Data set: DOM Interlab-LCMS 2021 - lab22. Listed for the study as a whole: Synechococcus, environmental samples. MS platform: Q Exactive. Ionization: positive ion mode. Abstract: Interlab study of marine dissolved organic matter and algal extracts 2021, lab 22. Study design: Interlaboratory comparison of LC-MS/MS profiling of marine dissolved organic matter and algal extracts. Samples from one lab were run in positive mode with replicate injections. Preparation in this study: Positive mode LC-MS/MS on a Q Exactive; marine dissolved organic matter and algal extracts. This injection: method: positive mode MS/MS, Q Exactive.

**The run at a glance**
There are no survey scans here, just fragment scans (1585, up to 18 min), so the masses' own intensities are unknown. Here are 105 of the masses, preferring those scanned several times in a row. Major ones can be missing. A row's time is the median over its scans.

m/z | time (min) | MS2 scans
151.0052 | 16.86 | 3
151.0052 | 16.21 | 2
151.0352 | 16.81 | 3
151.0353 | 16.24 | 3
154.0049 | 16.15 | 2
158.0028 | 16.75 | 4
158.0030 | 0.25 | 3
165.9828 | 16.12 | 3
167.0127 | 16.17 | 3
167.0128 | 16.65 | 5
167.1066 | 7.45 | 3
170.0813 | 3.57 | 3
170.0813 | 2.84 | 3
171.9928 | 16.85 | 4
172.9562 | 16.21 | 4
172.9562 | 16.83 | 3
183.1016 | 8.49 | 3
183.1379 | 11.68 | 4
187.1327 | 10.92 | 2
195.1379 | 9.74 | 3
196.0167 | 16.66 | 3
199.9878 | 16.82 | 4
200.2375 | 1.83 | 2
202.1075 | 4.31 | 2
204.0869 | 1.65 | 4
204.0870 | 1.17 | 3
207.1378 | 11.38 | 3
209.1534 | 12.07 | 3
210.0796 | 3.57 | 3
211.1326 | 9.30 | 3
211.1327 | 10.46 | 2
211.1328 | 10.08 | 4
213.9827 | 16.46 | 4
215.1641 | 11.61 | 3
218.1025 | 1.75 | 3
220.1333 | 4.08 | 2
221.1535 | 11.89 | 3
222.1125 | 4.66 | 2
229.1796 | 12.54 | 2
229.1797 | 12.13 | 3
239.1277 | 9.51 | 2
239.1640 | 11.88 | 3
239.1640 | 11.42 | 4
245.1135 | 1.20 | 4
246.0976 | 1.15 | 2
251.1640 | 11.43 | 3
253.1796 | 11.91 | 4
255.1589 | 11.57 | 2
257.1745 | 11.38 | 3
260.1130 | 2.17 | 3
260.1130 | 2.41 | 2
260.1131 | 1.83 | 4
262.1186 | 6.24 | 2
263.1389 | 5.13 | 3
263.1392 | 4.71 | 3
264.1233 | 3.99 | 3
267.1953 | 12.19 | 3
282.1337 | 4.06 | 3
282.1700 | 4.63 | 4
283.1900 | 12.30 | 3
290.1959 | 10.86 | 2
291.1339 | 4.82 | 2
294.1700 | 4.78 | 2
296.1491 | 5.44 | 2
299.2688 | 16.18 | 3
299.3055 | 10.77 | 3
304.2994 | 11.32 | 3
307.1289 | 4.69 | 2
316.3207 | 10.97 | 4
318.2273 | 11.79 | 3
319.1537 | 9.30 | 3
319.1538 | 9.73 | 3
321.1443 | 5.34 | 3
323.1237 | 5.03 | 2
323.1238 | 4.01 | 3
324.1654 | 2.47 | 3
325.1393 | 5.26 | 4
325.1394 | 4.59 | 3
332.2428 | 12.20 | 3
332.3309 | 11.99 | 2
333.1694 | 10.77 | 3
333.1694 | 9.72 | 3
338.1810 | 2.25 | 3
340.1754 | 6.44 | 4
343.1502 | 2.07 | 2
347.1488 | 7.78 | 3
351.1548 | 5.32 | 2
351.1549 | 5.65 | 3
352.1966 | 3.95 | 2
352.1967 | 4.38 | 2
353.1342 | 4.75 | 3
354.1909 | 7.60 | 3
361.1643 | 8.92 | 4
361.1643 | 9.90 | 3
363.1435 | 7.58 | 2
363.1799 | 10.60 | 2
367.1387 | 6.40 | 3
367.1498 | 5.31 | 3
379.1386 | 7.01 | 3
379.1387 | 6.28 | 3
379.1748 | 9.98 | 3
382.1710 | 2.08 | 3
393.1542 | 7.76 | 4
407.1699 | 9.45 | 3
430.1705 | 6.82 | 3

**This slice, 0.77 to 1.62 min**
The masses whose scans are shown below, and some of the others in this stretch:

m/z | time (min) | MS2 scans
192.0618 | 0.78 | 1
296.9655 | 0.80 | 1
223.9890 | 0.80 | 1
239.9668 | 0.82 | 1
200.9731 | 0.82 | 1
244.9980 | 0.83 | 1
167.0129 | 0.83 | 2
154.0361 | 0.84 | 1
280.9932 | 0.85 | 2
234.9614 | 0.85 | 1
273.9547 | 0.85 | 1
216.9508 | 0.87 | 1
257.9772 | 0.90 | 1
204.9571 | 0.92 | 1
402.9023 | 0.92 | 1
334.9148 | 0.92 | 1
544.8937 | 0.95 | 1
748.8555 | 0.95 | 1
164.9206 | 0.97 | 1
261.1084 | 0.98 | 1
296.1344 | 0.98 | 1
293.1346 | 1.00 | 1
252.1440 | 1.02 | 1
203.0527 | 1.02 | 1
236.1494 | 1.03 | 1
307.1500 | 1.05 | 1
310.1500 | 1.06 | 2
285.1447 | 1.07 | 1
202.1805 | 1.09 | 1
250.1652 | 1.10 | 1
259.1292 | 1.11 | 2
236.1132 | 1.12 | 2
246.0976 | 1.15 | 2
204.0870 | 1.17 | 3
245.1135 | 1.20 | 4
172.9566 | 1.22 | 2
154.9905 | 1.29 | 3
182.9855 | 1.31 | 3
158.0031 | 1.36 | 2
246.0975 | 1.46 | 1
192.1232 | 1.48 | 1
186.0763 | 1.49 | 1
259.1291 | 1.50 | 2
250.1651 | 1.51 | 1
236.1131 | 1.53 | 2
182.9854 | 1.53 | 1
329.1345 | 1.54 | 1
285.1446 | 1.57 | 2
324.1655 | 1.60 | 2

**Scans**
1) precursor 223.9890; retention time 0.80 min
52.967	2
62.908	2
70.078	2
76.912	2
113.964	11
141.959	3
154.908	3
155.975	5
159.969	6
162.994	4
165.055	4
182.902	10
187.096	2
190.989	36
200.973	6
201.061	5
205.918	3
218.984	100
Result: Reads as inorganic or metal-containing ion. (p = 0.80)

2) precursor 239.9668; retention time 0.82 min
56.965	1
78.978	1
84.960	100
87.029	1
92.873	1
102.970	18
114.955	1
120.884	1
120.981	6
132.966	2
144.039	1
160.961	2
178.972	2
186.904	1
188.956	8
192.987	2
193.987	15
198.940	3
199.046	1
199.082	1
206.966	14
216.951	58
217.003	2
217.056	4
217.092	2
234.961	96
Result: Reads as inorganic or metal-containing ion. (p = 0.80)

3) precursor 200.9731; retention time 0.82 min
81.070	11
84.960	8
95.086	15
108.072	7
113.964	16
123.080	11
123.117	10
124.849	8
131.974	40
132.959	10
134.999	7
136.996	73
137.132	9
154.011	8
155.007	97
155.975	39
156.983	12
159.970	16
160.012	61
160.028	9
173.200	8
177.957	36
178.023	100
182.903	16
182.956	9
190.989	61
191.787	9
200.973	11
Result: Reads as inorganic or metal-containing ion. A better scan would help confirm this. (p = 0.76)

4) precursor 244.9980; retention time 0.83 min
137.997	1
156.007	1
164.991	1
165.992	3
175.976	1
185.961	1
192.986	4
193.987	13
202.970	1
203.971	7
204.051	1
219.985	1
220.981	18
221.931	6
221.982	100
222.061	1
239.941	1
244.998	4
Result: Reads as inorganic or metal-containing ion. (p = 0.80)

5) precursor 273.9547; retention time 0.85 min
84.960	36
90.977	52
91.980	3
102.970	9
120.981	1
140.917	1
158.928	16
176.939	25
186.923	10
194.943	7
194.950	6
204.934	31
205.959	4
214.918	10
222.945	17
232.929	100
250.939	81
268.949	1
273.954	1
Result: Reads as inorganic or metal-containing ion. (p = 0.80)

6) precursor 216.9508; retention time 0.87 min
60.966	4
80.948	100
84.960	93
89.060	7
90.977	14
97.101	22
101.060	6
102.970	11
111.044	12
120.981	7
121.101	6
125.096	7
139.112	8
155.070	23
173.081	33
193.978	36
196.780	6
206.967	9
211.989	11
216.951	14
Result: Reads as inorganic or metal-containing ion. (p = 0.80)

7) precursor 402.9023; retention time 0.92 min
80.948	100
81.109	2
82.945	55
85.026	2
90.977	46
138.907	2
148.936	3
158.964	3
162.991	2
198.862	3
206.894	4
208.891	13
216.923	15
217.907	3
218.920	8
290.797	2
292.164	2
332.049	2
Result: Reads as inorganic or metal-containing ion. (p = 0.80)

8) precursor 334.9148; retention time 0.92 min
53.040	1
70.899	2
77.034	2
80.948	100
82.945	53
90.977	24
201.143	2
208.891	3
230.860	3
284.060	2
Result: Reads as inorganic or metal-containing ion. (p = 0.80)

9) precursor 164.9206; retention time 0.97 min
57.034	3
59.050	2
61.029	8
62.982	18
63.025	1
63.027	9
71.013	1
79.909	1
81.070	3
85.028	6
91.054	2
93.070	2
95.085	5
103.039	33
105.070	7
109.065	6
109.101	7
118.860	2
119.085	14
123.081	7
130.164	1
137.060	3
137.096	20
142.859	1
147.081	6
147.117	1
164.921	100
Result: No annotation.

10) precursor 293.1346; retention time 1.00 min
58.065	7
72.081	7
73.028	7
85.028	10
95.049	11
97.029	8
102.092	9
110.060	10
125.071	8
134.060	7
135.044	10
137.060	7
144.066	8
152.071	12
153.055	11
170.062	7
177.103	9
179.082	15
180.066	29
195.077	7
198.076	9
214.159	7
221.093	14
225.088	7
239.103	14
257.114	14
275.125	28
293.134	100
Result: C11H21N2O7+; most likely C11H20N2O7 as [M+H]+. No structure assigned. (p = 0.73).
Fragment ions: 58.065 = C3H8N+; 72.081 = C4H10N+; 73.028 = C3H5O2+; 85.028 = C4H5O2+; 95.049 = C6H7O+; 97.029 = C5H5O2+; 102.092 = C5H12NO+; 110.060 = C6H8NO+; 125.071 = C6H9N2O+; 134.060 = C8H8NO+; 135.044 = C8H7O2+; 137.060 = C8H9O2+; 144.066 = C6H10NO3+; 152.071 = C8H10NO2+; 153.055 = C8H9O3+; 177.103 = C10H13N2O+; 179.082 = C9H11N2O2+; 180.066 = C9H10NO3+; 195.077 = C9H11N2O3+; 198.076 = C9H12NO4+; 221.093 = C11H13N2O3+; 225.088 = C10H13N2O4+; 239.103 = C11H15N2O4+ (loss of 3 H2O); 257.114 = C11H17N2O5+ (loss of 2 H2O); 275.125 = C11H19N2O6+ (loss of H2O); 293.134 = C11H21N2O7+ (precursor)

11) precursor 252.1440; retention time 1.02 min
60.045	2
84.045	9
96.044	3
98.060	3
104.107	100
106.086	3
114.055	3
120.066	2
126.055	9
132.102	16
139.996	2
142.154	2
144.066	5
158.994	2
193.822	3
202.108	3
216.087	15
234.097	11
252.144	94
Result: C10H22NO6+; most likely C10H22NO6 as [M]+. No structure assigned. (p = 0.75).
Fragment ions: 84.045 = C4H6NO+; 104.107 = C5H14NO+; 126.055 = C6H8NO2+; 132.102 = C6H14NO2+; 252.144 = C10H22NO6+ (precursor)
Possible structures for C10H22NO6 [M]+ (probability): C[N+](C)(C)CCOC(=O)C(O)C(O)C(O)CO (in silico) (0.20); other (0.80)

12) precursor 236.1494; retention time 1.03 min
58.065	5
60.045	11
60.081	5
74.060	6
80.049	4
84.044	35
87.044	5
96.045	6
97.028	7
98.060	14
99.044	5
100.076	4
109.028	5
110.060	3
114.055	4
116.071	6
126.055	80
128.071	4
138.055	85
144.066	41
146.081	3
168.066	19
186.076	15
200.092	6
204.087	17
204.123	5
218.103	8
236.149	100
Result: Tentative composition C10H22NO5+. This spectrum alone may not be enough to confirm it. (p = 0.62).
Fragment ions: 58.065 = C3H8N+; 60.045 = C2H6NO+; 60.081 = C3H10N+; 74.060 = C3H8NO+; 80.049 = C5H6N+; 84.044 = C4H6NO+; 87.044 = C4H7O2+; 96.045 = C5H6NO+; 97.028 = C5H5O2+; 98.060 = C5H8NO+; 99.044 = C5H7O2+; 100.076 = C5H10NO+; 109.028 = C6H5O2+; 110.060 = C6H8NO+; 114.055 = C5H8NO2+; 116.071 = C5H10NO2+; 126.055 = C6H8NO2+; 128.071 = C6H10NO2+; 138.055 = C7H8NO2+; 146.081 = C6H12NO3+ (loss of C4H10O2); 204.123 = C9H18NO4+ (loss of CH4O); 236.149 = C10H22NO5+ (precursor)
Possible structures for C10H22NO5 [M]+ (probability): COC1OC(C[N+](C)(C)C)C(O)C(O)C1O (0.08); COC1OC(CO)C(O)C(O)C1[N+](C)(C)C (0.06); other (0.86)

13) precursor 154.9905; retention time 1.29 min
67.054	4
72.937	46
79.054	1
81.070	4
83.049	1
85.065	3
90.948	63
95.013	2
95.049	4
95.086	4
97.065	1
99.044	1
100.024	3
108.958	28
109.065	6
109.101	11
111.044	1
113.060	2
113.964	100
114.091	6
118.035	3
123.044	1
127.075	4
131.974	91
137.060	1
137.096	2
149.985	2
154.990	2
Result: Reads as inorganic or metal-containing ion. (p = 0.80)

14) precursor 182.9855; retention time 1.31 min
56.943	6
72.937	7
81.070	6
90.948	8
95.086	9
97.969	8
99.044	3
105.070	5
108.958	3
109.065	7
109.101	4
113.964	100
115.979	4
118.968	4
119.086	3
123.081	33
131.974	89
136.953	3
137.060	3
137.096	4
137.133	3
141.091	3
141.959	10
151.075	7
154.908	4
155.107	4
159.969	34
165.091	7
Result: Reads as inorganic or metal-containing ion. A better scan would help confirm this. (p = 0.78)

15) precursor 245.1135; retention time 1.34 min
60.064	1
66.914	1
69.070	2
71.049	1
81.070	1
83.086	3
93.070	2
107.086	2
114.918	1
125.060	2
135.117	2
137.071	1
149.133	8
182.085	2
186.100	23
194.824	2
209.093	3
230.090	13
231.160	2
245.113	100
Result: [M+H]+ of C10H16N2O5, probably Palythine, COC1=C(N)CC(O)(CO)CC1=NCC(=O)O. (p = 0.73).
Fragment ions: 69.070 = C5H9+; 71.049 = C4H7O+; 81.070 = C6H9+; 83.086 = C6H11+; 93.070 = C7H9+; 107.086 = C8H11+; 125.060 = C7H9O2+; 137.071 = C7H9N2O+; 209.093 = C10H13N2O3+ (loss of 2 H2O); 230.090 = C9H14N2O5+•; 245.113 = C10H17N2O5+ (precursor)
Possible structures for C10H16N2O5 [M+H]+ (probability): Palythine, COC1=C(N)CC(O)(CO)CC1=NCC(=O)O (0.73); other (0.27)

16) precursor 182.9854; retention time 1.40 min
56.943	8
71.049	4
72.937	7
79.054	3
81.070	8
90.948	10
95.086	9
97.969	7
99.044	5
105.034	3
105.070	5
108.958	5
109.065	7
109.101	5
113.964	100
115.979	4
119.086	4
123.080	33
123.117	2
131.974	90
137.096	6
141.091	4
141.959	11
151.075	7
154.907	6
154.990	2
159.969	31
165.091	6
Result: Reads as inorganic or metal-containing ion. A better scan would help confirm this. (p = 0.78)

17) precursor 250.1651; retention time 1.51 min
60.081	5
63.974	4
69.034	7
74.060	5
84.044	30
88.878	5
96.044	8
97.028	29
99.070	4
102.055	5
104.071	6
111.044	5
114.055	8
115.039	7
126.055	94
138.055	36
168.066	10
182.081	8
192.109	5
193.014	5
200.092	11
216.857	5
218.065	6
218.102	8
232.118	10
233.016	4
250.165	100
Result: Fragments with one fitting formula: 104.071 C4H10NO2+, 102.055 C4H8NO2+, 74.060 C3H8NO+, 60.081 C3H10N+.

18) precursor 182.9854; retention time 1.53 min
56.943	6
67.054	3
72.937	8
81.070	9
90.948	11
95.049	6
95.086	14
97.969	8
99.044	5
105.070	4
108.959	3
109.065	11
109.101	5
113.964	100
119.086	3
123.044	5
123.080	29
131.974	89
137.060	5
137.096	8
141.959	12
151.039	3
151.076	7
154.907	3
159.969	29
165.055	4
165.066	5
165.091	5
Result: Reads as inorganic or metal-containing ion. A better scan would help confirm this. (p = 0.78)

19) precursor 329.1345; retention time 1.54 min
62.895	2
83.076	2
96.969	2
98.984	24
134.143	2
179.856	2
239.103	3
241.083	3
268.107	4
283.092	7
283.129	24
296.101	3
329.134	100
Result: Neutral losses: CH2O2 to 283.129, C2H6O to 283.092.

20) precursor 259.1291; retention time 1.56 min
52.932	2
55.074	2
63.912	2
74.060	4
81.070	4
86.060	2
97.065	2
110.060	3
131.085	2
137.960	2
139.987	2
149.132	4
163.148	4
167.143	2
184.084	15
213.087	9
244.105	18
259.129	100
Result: C11H19N2O5+; most likely C11H18N2O5 as [M+H]+. No structure assigned. A better scan would help confirm this. (p = 0.93).
Fragment ions: 74.060 = C3H8NO+; 81.070 = C6H9+; 86.060 = C4H8NO+; 97.065 = C6H9O+; 110.060 = C6H8NO+; 131.085 = C10H11+; 184.084 = C8H12N2O3+•; 213.087 = C9H13N2O4+ (loss of C2H6O); 244.105 = C10H16N2O5+•; 259.129 = C11H19N2O5+ (precursor)
Possible structures for C11H18N2O5 [M+H]+ (probability): aplysiapalythine C, CN=C1CC(O)(CO)CC(NCC(=O)O)=C1OC (0.26); COC1=C(NC=C(O)CO)CC(O)(CO)CC1=N (in silico) (0.06); other (0.68)

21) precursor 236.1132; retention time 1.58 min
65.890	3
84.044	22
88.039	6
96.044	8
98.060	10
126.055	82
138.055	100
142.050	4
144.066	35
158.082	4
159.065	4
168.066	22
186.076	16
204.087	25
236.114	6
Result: [M+H]+ of C9H17NO6; probably Methyl 2-acetamido-2-deoxy-glucopyranoside, COC1OC(CO)C(O)C(O)C1NC(C)=O or a near isomer. (p = 0.76). Class: Organooxygen compounds.
Fragment ions: 84.044 = C4H6NO+; 88.039 = C3H6NO2+; 96.044 = C5H6NO+; 98.060 = C5H8NO+; 126.055 = C6H8NO2+; 138.055 = C7H8NO2+; 144.066 = C6H10NO3+ (loss of C3H8O3); 158.082 = C7H12NO3+ (loss of C2H6O3); 159.065 = C7H11O4+ (loss of C2H7NO2); 168.066 = C8H10NO3+; 186.076 = C8H12NO4+; 204.087 = C8H14NO5+ (loss of CH4O); 236.114 = C9H18NO6+ (precursor)

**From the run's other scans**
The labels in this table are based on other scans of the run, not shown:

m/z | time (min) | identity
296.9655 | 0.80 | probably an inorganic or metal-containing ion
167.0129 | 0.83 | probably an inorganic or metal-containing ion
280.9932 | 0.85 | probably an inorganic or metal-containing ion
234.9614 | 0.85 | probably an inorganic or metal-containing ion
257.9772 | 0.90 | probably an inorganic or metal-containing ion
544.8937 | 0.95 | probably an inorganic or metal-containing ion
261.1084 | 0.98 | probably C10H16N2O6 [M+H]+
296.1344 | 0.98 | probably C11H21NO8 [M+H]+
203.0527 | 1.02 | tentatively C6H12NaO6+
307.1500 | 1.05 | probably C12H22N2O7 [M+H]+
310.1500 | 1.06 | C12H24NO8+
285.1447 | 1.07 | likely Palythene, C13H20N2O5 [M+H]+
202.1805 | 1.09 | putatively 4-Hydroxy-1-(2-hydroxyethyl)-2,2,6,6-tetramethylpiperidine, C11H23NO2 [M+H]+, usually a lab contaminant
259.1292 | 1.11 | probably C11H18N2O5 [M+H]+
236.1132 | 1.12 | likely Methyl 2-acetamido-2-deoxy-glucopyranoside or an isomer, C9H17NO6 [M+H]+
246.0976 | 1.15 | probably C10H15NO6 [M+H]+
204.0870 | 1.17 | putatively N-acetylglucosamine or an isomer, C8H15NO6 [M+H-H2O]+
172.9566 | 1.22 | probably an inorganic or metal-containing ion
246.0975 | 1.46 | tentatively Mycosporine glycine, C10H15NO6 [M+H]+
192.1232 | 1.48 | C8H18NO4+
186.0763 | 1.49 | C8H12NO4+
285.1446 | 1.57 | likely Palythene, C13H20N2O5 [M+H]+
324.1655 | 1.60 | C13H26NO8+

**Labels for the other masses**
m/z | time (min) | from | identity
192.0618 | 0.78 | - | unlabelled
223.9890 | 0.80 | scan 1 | probably an inorganic or metal-containing ion
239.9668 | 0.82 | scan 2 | probably an inorganic or metal-containing ion
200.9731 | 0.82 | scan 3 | probably an inorganic or metal-containing ion
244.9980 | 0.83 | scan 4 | probably an inorganic or metal-containing ion
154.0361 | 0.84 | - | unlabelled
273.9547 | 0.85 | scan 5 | probably an inorganic or metal-containing ion
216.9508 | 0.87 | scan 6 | probably an inorganic or metal-containing ion
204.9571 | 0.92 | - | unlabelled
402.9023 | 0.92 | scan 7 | probably an inorganic or metal-containing ion
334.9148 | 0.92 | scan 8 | probably an inorganic or metal-containing ion
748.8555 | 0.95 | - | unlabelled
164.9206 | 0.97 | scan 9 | unlabelled
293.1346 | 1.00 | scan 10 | probably C11H20N2O7 [M+H]+
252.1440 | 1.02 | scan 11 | probably C10H22NO6 [M]+
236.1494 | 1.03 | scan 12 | tentatively C10H22NO5+
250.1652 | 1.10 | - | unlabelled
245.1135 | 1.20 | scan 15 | likely Palythine, C10H16N2O5 [M+H]+
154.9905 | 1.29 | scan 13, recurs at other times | probably an inorganic or metal-containing ion (perhaps background, or a peak's tail)
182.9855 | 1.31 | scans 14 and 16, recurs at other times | probably an inorganic or metal-containing ion (perhaps background, or a peak's tail)
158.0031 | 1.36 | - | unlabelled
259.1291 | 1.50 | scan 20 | probably C11H18N2O5 [M+H]+
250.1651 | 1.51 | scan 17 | unlabelled
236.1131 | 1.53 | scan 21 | likely Methyl 2-acetamido-2-deoxy-glucopyranoside or an isomer, C9H17NO6 [M+H]+
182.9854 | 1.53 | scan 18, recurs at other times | probably an inorganic or metal-containing ion (perhaps background, or a peak's tail)
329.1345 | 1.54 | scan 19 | unlabelled